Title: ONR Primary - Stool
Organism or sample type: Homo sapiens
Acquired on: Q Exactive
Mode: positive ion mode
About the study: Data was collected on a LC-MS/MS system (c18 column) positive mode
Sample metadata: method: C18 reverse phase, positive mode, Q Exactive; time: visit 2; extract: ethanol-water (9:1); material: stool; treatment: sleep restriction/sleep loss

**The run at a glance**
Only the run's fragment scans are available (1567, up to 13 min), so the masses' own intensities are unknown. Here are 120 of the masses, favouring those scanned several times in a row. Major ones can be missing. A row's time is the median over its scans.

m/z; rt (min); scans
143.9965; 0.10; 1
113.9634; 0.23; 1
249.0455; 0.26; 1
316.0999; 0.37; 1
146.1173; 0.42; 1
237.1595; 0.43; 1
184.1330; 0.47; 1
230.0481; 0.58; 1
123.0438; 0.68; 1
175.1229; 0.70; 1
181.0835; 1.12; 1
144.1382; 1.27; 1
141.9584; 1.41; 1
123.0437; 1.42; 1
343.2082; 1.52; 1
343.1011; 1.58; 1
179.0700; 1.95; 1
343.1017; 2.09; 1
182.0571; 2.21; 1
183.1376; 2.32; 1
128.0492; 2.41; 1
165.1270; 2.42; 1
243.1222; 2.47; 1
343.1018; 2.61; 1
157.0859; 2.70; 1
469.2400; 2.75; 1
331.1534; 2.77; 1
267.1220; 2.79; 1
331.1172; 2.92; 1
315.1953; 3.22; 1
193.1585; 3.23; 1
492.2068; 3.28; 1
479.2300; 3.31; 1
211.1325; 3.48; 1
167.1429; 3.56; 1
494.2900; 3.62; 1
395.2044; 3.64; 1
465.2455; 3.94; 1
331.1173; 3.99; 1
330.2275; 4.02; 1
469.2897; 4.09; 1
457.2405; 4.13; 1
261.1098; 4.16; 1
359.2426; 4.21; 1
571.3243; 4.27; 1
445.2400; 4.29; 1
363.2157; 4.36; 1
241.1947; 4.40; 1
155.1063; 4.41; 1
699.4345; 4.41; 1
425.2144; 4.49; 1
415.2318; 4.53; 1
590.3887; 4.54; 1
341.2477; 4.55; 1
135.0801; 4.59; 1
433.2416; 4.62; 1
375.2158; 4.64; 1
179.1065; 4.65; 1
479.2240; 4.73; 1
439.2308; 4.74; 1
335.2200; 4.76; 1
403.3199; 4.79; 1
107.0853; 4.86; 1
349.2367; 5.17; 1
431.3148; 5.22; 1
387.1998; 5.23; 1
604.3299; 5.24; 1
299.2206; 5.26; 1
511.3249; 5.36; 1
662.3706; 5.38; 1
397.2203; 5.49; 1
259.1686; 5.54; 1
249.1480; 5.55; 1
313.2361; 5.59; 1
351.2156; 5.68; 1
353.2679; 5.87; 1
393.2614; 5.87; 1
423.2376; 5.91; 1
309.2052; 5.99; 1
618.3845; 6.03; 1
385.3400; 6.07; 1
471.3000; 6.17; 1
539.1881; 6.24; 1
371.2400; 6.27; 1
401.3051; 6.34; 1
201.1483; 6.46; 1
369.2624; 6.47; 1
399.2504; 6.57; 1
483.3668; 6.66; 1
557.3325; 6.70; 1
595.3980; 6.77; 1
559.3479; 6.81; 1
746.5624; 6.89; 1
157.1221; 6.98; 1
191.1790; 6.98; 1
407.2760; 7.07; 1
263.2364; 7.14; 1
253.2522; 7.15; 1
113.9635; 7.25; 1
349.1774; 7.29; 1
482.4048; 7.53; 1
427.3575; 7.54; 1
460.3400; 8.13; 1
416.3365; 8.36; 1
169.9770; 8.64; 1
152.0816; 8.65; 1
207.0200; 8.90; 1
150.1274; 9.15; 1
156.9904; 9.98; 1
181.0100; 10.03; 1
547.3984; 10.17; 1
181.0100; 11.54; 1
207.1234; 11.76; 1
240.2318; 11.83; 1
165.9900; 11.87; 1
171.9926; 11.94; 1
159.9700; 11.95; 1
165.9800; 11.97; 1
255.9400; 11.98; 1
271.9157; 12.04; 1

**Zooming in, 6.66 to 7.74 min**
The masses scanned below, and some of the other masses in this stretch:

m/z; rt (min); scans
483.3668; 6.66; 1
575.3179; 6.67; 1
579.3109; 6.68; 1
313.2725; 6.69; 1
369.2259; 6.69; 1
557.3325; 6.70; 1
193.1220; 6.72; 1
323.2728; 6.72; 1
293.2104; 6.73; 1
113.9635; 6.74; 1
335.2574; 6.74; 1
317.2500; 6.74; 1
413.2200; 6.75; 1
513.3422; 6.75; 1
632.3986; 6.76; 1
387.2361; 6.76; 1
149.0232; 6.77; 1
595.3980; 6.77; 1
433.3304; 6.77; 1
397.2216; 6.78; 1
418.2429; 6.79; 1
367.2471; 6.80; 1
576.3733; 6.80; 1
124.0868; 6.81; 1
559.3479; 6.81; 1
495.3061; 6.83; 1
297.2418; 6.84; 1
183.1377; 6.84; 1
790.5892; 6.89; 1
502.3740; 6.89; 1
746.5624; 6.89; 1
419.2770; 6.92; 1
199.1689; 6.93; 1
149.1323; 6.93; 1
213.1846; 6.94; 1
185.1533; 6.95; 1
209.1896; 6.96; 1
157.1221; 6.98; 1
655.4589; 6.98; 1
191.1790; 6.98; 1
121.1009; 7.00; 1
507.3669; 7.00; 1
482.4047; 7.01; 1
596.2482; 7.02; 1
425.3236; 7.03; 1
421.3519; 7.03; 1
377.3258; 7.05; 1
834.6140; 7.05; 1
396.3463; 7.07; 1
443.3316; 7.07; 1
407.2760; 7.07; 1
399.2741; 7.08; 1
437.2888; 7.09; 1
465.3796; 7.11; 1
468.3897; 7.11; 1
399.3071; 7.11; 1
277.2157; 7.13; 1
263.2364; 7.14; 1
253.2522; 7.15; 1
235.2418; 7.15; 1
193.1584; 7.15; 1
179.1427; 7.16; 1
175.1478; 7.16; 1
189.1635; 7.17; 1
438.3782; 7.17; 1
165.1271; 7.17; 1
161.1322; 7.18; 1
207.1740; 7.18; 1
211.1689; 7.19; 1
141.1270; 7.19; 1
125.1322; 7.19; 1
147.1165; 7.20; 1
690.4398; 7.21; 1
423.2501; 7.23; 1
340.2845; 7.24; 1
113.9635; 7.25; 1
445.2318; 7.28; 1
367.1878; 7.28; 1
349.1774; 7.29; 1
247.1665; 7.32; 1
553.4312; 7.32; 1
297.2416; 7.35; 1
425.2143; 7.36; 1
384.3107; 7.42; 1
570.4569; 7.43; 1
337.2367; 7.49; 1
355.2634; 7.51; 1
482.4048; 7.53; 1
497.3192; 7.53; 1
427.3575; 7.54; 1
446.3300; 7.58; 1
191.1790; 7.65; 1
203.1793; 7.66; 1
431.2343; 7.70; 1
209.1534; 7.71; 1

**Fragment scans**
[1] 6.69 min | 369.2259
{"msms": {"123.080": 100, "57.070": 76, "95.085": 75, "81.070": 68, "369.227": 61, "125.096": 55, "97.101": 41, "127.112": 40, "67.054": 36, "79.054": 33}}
Ion C20H33O6+, likely [M+H]+ of C20H32O6; structure open. (p = 0.74).
Fragment ions: 57.070: C4H9+; 67.054: C5H7+; 79.054: C6H7+; 81.070: C6H9+; 95.085: C7H11+; 97.101: C7H13+; 123.080: C8H11O+; 125.096: C8H13O+; 127.112: C8H15O+; 369.227: C20H33O6+ precursor

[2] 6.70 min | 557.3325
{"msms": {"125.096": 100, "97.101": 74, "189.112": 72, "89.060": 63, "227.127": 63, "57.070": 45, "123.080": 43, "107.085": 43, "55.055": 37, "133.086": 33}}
Composition C29H49O10+; not identified further. (p = 0.91).
Fragment ions: 55.055: C4H7+; 57.070: C4H9+; 89.060: C4H9O2+; 97.101: C7H13+; 107.085: C8H11+; 123.080: C8H11O+; 125.096: C8H13O+; 133.086: C6H13O3+; 189.112: C9H17O4+; 227.127: C12H19O4+

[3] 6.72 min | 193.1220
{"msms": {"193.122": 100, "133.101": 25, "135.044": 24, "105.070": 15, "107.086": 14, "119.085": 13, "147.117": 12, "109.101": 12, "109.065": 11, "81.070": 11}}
Tentatively Jasmonic acid, CCC=CCC1C(=O)CCC1CC(=O)O or a related isomer (C12H18O3, [M+H-H2O]+). (p = 0.64).
Fragment ions: 81.070: C6H9+; 105.070: C8H9+ (loss of C4H8O2); 107.086: C8H11+ (loss of C4H6O2); 109.065: C7H9O+ (loss of C5H8O); 109.101: C8H13+ (loss of C4H4O2); 119.085: C9H11+ (loss of C3H6O2); 133.101: C10H13+ (loss of C2H4O2); 135.044: C8H7O2+ (loss of C4H10); 147.117: C11H15+ (loss of CH2O2); 193.122: C12H17O2+ precursor
Chance of each structure for C12H18O3 [M+H-H2O]+: Jasmonic acid, CCC=CCC1C(=O)CCC1CC(=O)O 0.14; something else 0.86

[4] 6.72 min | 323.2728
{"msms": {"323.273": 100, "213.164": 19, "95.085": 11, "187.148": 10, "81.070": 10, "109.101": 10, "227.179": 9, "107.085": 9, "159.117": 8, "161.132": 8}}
Composition C24H35+; not identified further. May be an in-source fragment. (p = 0.94).
Fragment ions: 81.070: C6H9+; 95.085: C7H11+; 107.085: C8H11+; 109.101: C8H13+; 159.117: C12H15+; 161.132: C12H17+; 187.148: C14H19+; 213.164: C16H21+; 227.179: C17H23+ (loss of C7H12); 323.273: C24H35+ precursor

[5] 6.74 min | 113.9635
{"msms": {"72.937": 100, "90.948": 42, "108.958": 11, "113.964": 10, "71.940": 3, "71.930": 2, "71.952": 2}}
Reads as iron adduct ion (FeC2H4NO+). (p = 0.97)

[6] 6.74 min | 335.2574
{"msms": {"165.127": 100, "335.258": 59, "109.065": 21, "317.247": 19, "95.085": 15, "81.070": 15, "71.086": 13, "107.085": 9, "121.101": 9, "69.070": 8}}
Ion C21H35O3+, likely [M+H]+ of C21H34O3; structure open. (p = 0.79).
Fragment ions: 69.070: C5H9+; 71.086: C5H11+; 81.070: C6H9+; 95.085: C7H11+; 107.085: C8H11+; 109.065: C7H9O+; 121.101: C9H13+; 165.127: C11H17O+; 317.247: C21H33O2+ (loss of H2O); 335.258: C21H35O3+ precursor

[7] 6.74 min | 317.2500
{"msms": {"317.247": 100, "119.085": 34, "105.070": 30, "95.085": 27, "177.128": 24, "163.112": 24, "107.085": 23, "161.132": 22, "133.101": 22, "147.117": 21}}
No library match. Candidate ion formulas, none certain: C18H37O2S+ 0.88. The first would be C18H36O2S as [M+H]+. If C18H37O2S+: fragment formulas: 161.132 C12H17+, 147.117 C11H15+, 133.101 C10H13+, 119.085 C9H11+, 107.085 C8H11+, 105.070 C8H9+, 95.085 C7H11+.

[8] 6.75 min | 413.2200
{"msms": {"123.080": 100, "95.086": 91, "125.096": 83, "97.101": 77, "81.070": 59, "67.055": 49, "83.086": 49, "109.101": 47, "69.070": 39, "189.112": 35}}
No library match. No confident formula. By mass alone: 125.096 C8H13O+, 123.080 C8H11O+, 109.101 C8H13+, 97.101 C7H13+, 95.086 C7H11+, 83.086 C6H11+, 81.070 C6H9+, 69.070 C5H9+, 67.055 C5H7+.

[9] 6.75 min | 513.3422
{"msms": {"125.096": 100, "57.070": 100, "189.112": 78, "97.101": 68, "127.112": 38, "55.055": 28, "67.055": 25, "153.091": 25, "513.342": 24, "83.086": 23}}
Tentative composition C28H49O8+. This ion alone may not settle the call. (p = 0.83).
Fragment ions: 55.055: C4H7+; 57.070: C4H9+; 67.055: C5H7+; 83.086: C6H11+; 97.101: C7H13+; 125.096: C8H13O+; 127.112: C8H15O+; 153.091: C9H13O2+; 189.112: C9H17O4+; 513.342: C28H49O8+ precursor

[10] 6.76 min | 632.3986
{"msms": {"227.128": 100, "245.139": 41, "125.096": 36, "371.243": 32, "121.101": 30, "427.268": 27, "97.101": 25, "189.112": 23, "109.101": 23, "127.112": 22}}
Tentative composition C32H58NO11+.
Fragment ions: 97.101: C7H13+; 109.101: C8H13+; 121.101: C9H13+; 125.096: C8H13O+; 127.112: C8H15O+; 189.112: C9H17O4+; 227.128: C12H19O4+; 245.139: C12H21O5+; 371.243: C20H35O6+; 427.268: C23H39O7+

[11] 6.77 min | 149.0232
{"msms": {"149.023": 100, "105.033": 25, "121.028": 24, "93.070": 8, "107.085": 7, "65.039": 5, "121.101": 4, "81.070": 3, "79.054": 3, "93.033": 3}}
Composition C8H5O3+; not identified further. (p = 1.00).
Fragment ions: 65.039: C5H5+ (loss of C3O3); 93.033: C6H5O+ (loss of C2O2); 105.033: C7H5O+ (loss of CO2); 121.028: C7H5O2+ (loss of CO); 149.023: C8H5O3+ precursor

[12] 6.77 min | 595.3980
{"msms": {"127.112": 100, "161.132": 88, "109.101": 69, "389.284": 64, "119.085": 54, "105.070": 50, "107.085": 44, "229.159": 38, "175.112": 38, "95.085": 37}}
Tentative composition C37H55O6+. This scan alone may not settle the call. (p = 0.76).
Fragment ions: 95.085: C7H11+; 105.070: C8H9+; 107.085: C8H11+; 109.101: C8H13+; 119.085: C9H11+; 127.112: C8H15O+; 161.132: C12H17+; 175.112: C12H15O+; 229.159: C16H21O+; 389.284: C28H37O+

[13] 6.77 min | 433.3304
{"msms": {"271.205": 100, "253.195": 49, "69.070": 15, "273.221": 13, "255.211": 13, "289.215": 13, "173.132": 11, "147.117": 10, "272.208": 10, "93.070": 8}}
Composition C27H45O4+; not identified further. (p = 1.00).
Fragment ions: 69.070: C5H9+; 93.070: C7H9+; 147.117: C11H15+; 173.132: C13H17+; 255.211: C19H27+; 271.205: C19H27O+; 273.221: C19H29O+

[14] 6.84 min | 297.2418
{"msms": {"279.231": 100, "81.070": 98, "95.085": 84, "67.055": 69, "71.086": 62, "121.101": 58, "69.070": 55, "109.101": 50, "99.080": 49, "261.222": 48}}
A weak lead: FA 18:1;O2, C18H34O4, [M+H-H2O]+. (p = 0.54).
Fragment ions: 67.055: C5H7+; 69.070: C5H9+; 71.086: C5H11+; 81.070: C6H9+; 95.085: C7H11+; 99.080: C6H11O+; 109.101: C8H13+; 121.101: C9H13+; 279.231: C18H31O2+ (loss of H2O)

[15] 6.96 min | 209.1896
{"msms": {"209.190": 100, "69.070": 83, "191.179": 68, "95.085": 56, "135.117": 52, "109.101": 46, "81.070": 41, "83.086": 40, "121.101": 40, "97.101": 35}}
Ion C14H25O+, likely [M+H-H2O]+ of C14H26O2; structure open. (p = 0.89). Likely class: Fatty Acyls.
Fragment ions: 69.070: C5H9+; 81.070: C6H9+; 83.086: C6H11+; 95.085: C7H11+; 97.101: C7H13+; 109.101: C8H13+; 121.101: C9H13+ (loss of C5H12O); 135.117: C10H15+ (loss of C4H10O); 191.179: C14H23+ (loss of H2O); 209.190: C14H25O+ precursor

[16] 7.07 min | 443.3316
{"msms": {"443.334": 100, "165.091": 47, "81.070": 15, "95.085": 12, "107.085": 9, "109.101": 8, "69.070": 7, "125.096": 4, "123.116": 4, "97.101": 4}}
Tentative composition C23H48NaO6+. This ion alone may not settle the call. (p = 0.69).
Fragment ions: 69.070: C5H9+; 81.070: C6H9+; 95.085: C7H11+; 97.101: C7H13+; 107.085: C8H11+; 109.101: C8H13+; 123.116: C9H15+; 125.096: C8H13O+; 165.091: C10H13O2+; 443.334: C23H48NaO6+ precursor

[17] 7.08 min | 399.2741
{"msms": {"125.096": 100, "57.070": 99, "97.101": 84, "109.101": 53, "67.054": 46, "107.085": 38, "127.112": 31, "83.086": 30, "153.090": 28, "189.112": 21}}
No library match. Candidate ion formulas, none certain: C22H39O6+ 0.68. The first would be C22H38O6 as [M+H]+. If C22H39O6+: fragment formulas: 189.112 C9H17O4+, 153.090 C9H13O2+, 127.112 C8H15O+, 125.096 C8H13O+, 109.101 C8H13+, 107.085 C8H11+, 97.101 C7H13+, 83.086 C6H11+, 67.054 C5H7+, 57.070 C4H9+.

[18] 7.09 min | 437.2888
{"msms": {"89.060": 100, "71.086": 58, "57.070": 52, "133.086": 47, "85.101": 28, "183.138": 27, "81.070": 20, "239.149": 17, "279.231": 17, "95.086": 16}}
Tentative composition C25H41O6+. This ion alone may not settle the call. (p = 0.59).
Fragment ions: 57.070: C4H9+; 71.086: C5H11+; 81.070: C6H9+; 85.101: C6H13+; 95.086: C7H11+; 183.138: C11H19O2+; 239.149: C10H23O6+; 279.231: C18H31O2+

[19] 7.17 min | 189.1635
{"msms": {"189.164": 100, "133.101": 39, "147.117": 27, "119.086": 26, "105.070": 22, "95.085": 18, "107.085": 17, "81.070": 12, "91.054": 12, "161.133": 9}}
Composition C14H21+; not identified further. (p = 1.00).
Fragment ions: 81.070: C6H9+; 91.054: C7H7+ (loss of C7H14); 95.085: C7H11+ (loss of C7H10); 105.070: C8H9+ (loss of C6H12); 107.085: C8H11+ (loss of C6H10); 119.086: C9H11+ (loss of C5H10); 133.101: C10H13+ (loss of C4H8); 147.117: C11H15+ (loss of C3H6); 161.133: C12H17+ (loss of C2H4); 189.164: C14H21+ precursor

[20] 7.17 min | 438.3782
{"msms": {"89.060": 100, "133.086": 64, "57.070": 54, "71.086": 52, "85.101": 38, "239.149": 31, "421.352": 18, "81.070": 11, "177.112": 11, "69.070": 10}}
Ion C23H52NO6+, likely [M+NH4]+ of C23H48O6; structure open. (p = 0.97). Likely class: Organooxygen compounds.
Fragment ions: 57.070: C4H9+; 69.070: C5H9+; 71.086: C5H11+; 81.070: C6H9+; 85.101: C6H13+; 239.149: C10H23O6+; 421.352: C23H49O6+ (loss of NH3)

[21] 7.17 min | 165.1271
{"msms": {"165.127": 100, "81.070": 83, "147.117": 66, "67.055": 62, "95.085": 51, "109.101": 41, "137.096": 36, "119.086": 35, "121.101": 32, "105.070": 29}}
Composition C11H17O+; not identified further. (p = 1.00).
Fragment ions: 67.055: C5H7+ (loss of C6H10O); 81.070: C6H9+ (loss of C5H8O); 95.085: C7H11+ (loss of C4H6O); 105.070: C8H9+ (loss of C3H8O); 109.101: C8H13+ (loss of C3H4O); 119.086: C9H11+ (loss of C2H6O); 121.101: C9H13+ (loss of C2H4O); 137.096: C9H13O+ (loss of C2H4); 147.117: C11H15+ (loss of H2O); 165.127: C11H17O+ precursor

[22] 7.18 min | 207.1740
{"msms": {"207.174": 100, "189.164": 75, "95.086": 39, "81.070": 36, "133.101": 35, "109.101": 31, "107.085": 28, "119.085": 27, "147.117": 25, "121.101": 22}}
Composition C14H23O+; not identified further. (p = 1.00).
Fragment ions: 81.070: C6H9+; 95.086: C7H11+; 107.085: C8H11+; 109.101: C8H13+ (loss of C6H10O); 119.085: C9H11+ (loss of C5H12O); 121.101: C9H13+ (loss of C5H10O); 133.101: C10H13+ (loss of C4H10O); 147.117: C11H15+ (loss of C3H8O); 189.164: C14H21+ (loss of H2O); 207.174: C14H23O+ precursor

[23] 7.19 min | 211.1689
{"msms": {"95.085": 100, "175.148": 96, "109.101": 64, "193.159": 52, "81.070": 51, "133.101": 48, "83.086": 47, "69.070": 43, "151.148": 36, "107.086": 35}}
Composition C13H23O2+; not identified further. (p = 1.00).
Fragment ions: 69.070: C5H9+; 81.070: C6H9+; 83.086: C6H11+; 95.085: C7H11+; 107.086: C8H11+; 109.101: C8H13+; 133.101: C10H13+; 151.148: C11H19+ (loss of C2H4O2); 175.148: C13H19+ (loss of 2 H2O); 193.159: C13H21O+ (loss of H2O)

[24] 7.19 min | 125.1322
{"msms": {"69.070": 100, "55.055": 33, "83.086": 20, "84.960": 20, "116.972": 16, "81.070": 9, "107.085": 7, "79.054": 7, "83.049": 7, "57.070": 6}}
Composition C9H17+; not identified further. (p = 0.99).
Fragment ions: 55.055: C4H7+ (loss of C5H10); 57.070: C4H9+ (loss of C5H8); 69.070: C5H9+ (loss of C4H8); 81.070: C6H9+ (loss of C3H8); 83.086: C6H11+ (loss of C3H6)

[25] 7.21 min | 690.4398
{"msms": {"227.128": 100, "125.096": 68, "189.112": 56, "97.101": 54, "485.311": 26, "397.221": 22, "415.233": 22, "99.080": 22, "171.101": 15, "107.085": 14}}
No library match. Candidate ion formulas, none certain: C35H64NO12+ 0.41. By mass alone: 171.101 C9H15O3+, 125.096 C8H13O+, 107.085 C8H11+, 99.080 C6H11O+, 97.101 C7H13+.

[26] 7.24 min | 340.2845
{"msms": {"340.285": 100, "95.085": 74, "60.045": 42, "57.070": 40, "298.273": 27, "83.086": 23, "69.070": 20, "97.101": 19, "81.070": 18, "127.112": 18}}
Composition C20H38NO3+; not identified further. (p = 1.00).
Fragment ions: 57.070: C4H9+; 60.045: C2H6NO+; 69.070: C5H9+; 81.070: C6H9+; 83.086: C6H11+; 95.085: C7H11+; 97.101: C7H13+; 127.112: C8H15O+; 298.273: C18H36NO2+ (loss of C2H2O); 340.285: C20H38NO3+ precursor

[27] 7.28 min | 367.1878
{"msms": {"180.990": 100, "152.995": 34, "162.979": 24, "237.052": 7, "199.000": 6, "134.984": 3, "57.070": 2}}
Ion C16H32O7P+, likely [M+H]+ of C16H31O7P; structure open. (p = 0.94). Likely class: Organic phosphonic acids and derivatives.
Fragment ions: 152.995: C3H6O5P+; 162.979: C4H4O5P+; 180.990: C4H6O6P+; 199.000: C4H8O7P+; 237.052: C8H14O6P+
Chance of each structure for C16H31O7P [M+H]+: CCCCOC(=O)CC(C(=O)O)P(=O)(OCCCC)OCCCC (in silico) 0.07; CCCCOC(=O)CC(C(=O)OCCCC)P(=O)(OCC)OCC (in silico) 0.05; something else 0.88

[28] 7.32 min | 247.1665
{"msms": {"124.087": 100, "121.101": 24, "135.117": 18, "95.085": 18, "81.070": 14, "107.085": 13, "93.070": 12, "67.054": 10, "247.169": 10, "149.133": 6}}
Composition C12H19N6+; not identified further. (p = 0.98).
Fragment ions: 67.054: C5H7+; 81.070: C6H9+; 93.070: C7H9+; 95.085: C7H11+; 107.085: C8H11+; 124.087: C6H10N3+; 247.169: C12H19N6+ precursor

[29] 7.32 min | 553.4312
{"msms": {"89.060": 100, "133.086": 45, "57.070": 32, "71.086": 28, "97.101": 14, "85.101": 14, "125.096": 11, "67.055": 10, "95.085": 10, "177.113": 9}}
Ion C29H61O9+, likely [M+H]+ of C29H60O9; structure open. (p = 0.92). Likely class: Organooxygen compounds.
Fragment ions: 57.070: C4H9+; 67.055: C5H7+; 71.086: C5H11+; 85.101: C6H13+; 89.060: C4H9O2+; 95.085: C7H11+; 97.101: C7H13+; 125.096: C8H13O+; 133.086: C6H13O3+; 177.113: C8H17O4+
Chance of each structure for C29H60O9 [M+H]+: CCCCCCCCCCCCCOCCOCCOCCOCCOCCOCCOCCOCCO 0.27; CCCCCCC(C)CCCCCOCCOCCOCCOCCOCCOCCOCCOCCO (in silico) 0.03; something else 0.70

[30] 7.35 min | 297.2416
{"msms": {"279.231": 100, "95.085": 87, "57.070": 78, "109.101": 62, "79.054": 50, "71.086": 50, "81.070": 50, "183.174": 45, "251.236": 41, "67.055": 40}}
Composition C18H33O3+; not identified further. (p = 1.00).
Fragment ions: 57.070: C4H9+; 67.055: C5H7+; 71.086: C5H11+; 79.054: C6H7+; 81.070: C6H9+; 95.085: C7H11+; 109.101: C8H13+; 183.174: C12H23O+; 251.236: C17H31O+ (loss of CH2O2); 279.231: C18H31O2+ (loss of H2O)

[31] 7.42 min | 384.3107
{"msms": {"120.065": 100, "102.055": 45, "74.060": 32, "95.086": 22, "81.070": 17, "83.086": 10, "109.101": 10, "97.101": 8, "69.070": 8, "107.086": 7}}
Composition C22H42NO4+; not identified further. (p = 1.00). Likely class: Carboxylic acids and derivatives.
Fragment ions: 69.070: C5H9+; 74.060: C3H8NO+; 81.070: C6H9+; 83.086: C6H11+; 95.086: C7H11+; 97.101: C7H13+; 102.055: C4H8NO2+; 107.086: C8H11+; 109.101: C8H13+; 120.065: C4H10NO3+

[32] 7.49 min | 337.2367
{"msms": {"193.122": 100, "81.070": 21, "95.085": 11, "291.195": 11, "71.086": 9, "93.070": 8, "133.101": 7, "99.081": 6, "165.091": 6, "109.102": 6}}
Composition C20H33O4+; not identified further. (p = 0.99). Likely class: Fatty Acyls.
Fragment ions: 71.086: C5H11+; 81.070: C6H9+; 93.070: C7H9+; 95.085: C7H11+; 99.081: C6H11O+; 109.102: C8H13+; 133.101: C10H13+; 165.091: C10H13O2+; 193.122: C12H17O2+; 291.195: C18H27O3+ (loss of C2H6O)

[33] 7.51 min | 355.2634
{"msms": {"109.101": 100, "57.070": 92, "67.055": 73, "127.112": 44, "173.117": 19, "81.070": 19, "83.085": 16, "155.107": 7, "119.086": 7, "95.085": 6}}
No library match. Candidate ion formulas, none certain: C24H35O2+ 0.30. By mass alone: 127.112 C8H15O+, 119.086 C9H11+, 109.101 C8H13+, 95.085 C7H11+, 83.085 C6H11+, 81.070 C6H9+, 67.055 C5H7+, 57.070 C4H9+.

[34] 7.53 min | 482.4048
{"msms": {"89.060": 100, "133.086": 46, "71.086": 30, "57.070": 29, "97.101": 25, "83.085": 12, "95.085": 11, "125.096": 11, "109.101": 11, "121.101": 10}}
Ion C25H56NO7+, likely [M+NH4]+ of C25H52O7; structure open. (p = 0.92). Likely class: Organooxygen compounds.
Fragment ions: 57.070: C4H9+; 71.086: C5H11+; 83.085: C6H11+; 95.085: C7H11+; 97.101: C7H13+; 109.101: C8H13+; 121.101: C9H13+; 125.096: C8H13O+

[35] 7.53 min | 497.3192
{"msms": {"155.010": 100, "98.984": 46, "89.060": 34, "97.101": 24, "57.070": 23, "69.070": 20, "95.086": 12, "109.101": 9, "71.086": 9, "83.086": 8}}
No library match. No confident formula. By mass alone: 109.101 C8H13+, 97.101 C7H13+, 95.086 C7H11+, 89.060 C4H9O2+, 83.086 C6H11+, 71.086 C5H11+, 69.070 C5H9+. Possible markers: 89.060 (polyethylene glycol unit).

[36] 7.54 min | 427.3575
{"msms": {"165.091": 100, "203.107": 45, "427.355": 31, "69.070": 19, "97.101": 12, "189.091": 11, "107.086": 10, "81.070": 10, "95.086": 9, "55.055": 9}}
Tentatively CC(C)=CCCC(C)=CCCC(C)CCCC1(C)CCc2c(C)c(O)c(C)c(C)c2O1 or a related isomer (C29H46O2, [M+H]+). (p = 0.51). Likely class: Prenol lipids.
Fragment ions: 55.055: C4H7+; 69.070: C5H9+; 81.070: C6H9+; 95.086: C7H11+; 97.101: C7H13+; 107.086: C8H11+; 165.091: C10H13O2+; 189.091: C12H13O2+; 203.107: C13H15O2+; 427.355: C29H47O2+ precursor
Chance of each structure for C29H46O2 [M+H]+: CC(C)=CCCC(C)=CCCC(C)CCCC1(C)CCc2c(C)c(O)c(C)c(C)c2O1 0.29; something else 0.71

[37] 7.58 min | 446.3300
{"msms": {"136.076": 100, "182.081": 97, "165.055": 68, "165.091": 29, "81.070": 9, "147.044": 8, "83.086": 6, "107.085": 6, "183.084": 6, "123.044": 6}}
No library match. Candidate ion formulas, none certain: C24H48NO4S+ 0.48. By mass alone: 165.091 C10H13O2+, 136.076 C8H10NO+, 123.044 C7H7O2+, 107.085 C8H11+, 83.086 C6H11+, 81.070 C6H9+. Possible markers: 136.076 (tyrosine immonium).

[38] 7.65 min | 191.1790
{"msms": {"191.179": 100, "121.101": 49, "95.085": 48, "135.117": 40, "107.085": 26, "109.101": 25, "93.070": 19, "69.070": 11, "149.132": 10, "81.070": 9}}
Composition C14H23+; not identified further. (p = 1.00).
Fragment ions: 69.070: C5H9+; 81.070: C6H9+; 93.070: C7H9+ (loss of C7H14); 95.085: C7H11+ (loss of C7H12); 107.085: C8H11+ (loss of C6H12); 109.101: C8H13+ (loss of C6H10); 121.101: C9H13+ (loss of C5H10); 135.117: C10H15+ (loss of C4H8); 149.132: C11H17+ (loss of C3H6); 191.179: C14H23+ precursor

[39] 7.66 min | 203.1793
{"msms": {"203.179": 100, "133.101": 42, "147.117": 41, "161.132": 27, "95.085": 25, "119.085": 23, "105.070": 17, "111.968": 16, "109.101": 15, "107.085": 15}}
Composition C15H23+; not identified further. (p = 1.00).
Fragment ions: 95.085: C7H11+; 105.070: C8H9+ (loss of C7H14); 107.085: C8H11+ (loss of C7H12); 109.101: C8H13+ (loss of C7H10); 119.085: C9H11+ (loss of C6H12); 133.101: C10H13+ (loss of C5H10); 147.117: C11H15+ (loss of C4H8); 161.132: C12H17+ (loss of C3H6); 203.179: C15H23+ precursor

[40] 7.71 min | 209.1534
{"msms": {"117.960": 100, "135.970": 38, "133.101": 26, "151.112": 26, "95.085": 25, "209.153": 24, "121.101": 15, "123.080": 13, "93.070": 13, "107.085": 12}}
Ion C13H21O2+, likely [M+H]+ of C13H20O2; structure open. (p = 0.75).
Fragment ions: 93.070: C7H9+; 95.085: C7H11+; 107.085: C8H11+; 121.101: C9H13+ (loss of C4H8O2); 123.080: C8H11O+ (loss of C5H10O); 133.101: C10H13+ (loss of C3H8O2); 151.112: C10H15O+ (loss of C3H6O); 209.153: C13H21O2+ precursor

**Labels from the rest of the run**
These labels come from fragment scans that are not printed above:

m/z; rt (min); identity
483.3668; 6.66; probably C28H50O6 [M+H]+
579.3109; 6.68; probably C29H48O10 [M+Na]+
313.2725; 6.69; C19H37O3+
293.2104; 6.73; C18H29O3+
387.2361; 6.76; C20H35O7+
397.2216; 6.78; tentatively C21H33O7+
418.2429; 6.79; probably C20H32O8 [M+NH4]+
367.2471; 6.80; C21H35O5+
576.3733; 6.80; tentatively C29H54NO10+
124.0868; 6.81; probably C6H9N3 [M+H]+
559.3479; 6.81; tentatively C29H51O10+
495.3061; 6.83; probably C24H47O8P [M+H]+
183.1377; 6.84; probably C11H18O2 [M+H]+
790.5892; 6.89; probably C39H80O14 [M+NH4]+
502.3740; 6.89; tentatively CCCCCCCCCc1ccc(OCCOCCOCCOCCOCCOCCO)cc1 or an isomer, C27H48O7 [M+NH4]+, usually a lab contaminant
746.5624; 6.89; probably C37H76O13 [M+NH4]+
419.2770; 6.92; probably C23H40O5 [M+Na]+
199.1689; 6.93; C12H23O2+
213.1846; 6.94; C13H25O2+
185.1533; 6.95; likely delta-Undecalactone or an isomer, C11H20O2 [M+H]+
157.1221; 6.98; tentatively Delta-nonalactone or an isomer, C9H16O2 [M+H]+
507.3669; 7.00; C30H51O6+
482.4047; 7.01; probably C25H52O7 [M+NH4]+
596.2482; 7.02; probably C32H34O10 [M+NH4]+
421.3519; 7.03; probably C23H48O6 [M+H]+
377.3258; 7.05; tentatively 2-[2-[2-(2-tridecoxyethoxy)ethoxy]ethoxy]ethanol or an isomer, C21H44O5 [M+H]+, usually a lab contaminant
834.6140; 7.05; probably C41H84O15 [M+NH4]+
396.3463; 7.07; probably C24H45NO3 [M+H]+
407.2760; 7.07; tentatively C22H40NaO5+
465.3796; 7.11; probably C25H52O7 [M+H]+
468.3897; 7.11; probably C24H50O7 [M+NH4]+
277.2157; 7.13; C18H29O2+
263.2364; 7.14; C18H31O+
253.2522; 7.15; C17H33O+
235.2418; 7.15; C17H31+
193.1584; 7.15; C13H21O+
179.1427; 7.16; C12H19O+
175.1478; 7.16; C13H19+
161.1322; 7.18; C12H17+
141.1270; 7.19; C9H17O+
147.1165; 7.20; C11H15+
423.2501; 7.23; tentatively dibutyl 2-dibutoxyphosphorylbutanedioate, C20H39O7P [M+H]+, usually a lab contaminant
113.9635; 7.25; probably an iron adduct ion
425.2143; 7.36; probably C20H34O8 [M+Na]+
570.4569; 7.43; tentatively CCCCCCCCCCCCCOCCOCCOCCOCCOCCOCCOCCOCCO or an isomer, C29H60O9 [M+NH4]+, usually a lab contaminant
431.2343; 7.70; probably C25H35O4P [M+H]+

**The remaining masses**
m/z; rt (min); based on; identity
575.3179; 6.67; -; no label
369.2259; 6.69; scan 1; probably C20H32O6 [M+H]+
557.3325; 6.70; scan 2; C29H49O10+
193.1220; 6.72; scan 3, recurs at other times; tentatively Jasmonic acid or an isomer, C12H18O3 [M+H-H2O]+ (perhaps background, or a peak's tail)
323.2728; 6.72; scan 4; C24H35+
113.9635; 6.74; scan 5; probably an iron adduct ion
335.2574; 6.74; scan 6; probably C21H34O3 [M+H]+
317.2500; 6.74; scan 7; no label
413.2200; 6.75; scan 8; no label
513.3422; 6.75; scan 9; tentatively C28H49O8+
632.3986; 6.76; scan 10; tentatively C32H58NO11+
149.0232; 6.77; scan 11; C8H5O3+
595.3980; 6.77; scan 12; tentatively C37H55O6+
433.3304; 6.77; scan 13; C27H45O4+
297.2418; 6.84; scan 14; tentatively FA 18:1;O2, C18H34O4 [M+H-H2O]+
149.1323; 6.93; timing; probably [M+H-2H2O]+ of the molecule that gives 185.1533 (likely delta-Undecalactone or an isomer)
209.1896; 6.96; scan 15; probably C14H26O2 [M+H-H2O]+
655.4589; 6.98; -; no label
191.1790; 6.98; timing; probably [M+H-2H2O]+ of the molecule that gives 209.1896 (C14H26O2)
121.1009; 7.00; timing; probably [M+H-2H2O]+ of the molecule that gives 157.1221 (tentatively Delta-nonalactone or an isomer)
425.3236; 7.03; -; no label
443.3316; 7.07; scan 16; tentatively C23H48NaO6+
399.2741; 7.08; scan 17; no label
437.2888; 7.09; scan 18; tentatively C25H41O6+
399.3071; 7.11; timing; probably [M+Na]+ of the molecule that gives 377.3258 (C21H44O5), usually a lab contaminant
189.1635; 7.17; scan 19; C14H21+
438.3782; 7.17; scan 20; probably C23H48O6 [M+NH4]+
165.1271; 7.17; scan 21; C11H17O+
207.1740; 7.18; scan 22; C14H23O+
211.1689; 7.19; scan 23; C13H23O2+
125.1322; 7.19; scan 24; C9H17+
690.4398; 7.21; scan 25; no label
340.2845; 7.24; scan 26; C20H38NO3+
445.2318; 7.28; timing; probably [M+Na]+ of the molecule that gives 423.2501 (tentatively dibutyl 2-dibutoxyphosphorylbutanedioate), usually a lab contaminant
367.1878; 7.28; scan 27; probably C16H31O7P [M+H]+
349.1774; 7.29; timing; probably [M+H-H2O]+ of the molecule that gives 367.1878 (C16H31O7P)
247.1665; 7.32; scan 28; C12H19N6+
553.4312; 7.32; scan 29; probably C29H60O9 [M+H]+
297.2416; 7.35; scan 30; C18H33O3+
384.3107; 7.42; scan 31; C22H42NO4+
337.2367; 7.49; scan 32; C20H33O4+
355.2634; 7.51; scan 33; no label
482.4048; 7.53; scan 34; probably C25H52O7 [M+NH4]+
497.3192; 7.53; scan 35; no label
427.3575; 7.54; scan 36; tentatively CC(C)=CCCC(C)=CCCC(C)CCCC1(C)CCc2c(C)c(O)c(C)c(C)c2O1 or an isomer, C29H46O2 [M+H]+
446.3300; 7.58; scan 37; no label
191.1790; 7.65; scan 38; C14H23+
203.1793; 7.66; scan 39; C15H23+
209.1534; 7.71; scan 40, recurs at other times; probably C13H20O2 [M+H]+ (perhaps background, or a peak's tail)

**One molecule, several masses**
- At 6.95 min, 2 masses probably come from one molecule, likely delta-Undecalactone or an isomer (C11H20O2): 185.1533 [M+H]+ and 149.1323 [M+H-2H2O]+.
- At 6.96 min, 2 masses probably come from one molecule, C14H26O2: 209.1896 [M+H-H2O]+ and 191.1790 [M+H-2H2O]+.
- At 6.98 min, 2 masses probably come from one molecule, tentatively Delta-nonalactone or an isomer (C9H16O2): 157.1221 [M+H]+ and 121.1009 [M+H-2H2O]+.
- At 7.05 min, 2 masses probably come from one molecule, tentatively 2-[2-[2-(2-tridecoxyethoxy)ethoxy]ethoxy]ethanol or an isomer (C21H44O5), usually a lab contaminant: 377.3258 [M+H]+ and 399.3071 [M+Na]+.
- At 7.23 min, 2 masses probably come from one molecule, tentatively dibutyl 2-dibutoxyphosphorylbutanedioate (C20H39O7P), usually a lab contaminant: 423.2501 [M+H]+ and 445.2318 [M+Na]+.
- At 7.28 min, 2 masses probably come from one molecule, C16H31O7P: 367.1878 [M+H]+ and 349.1774 [M+H-H2O]+.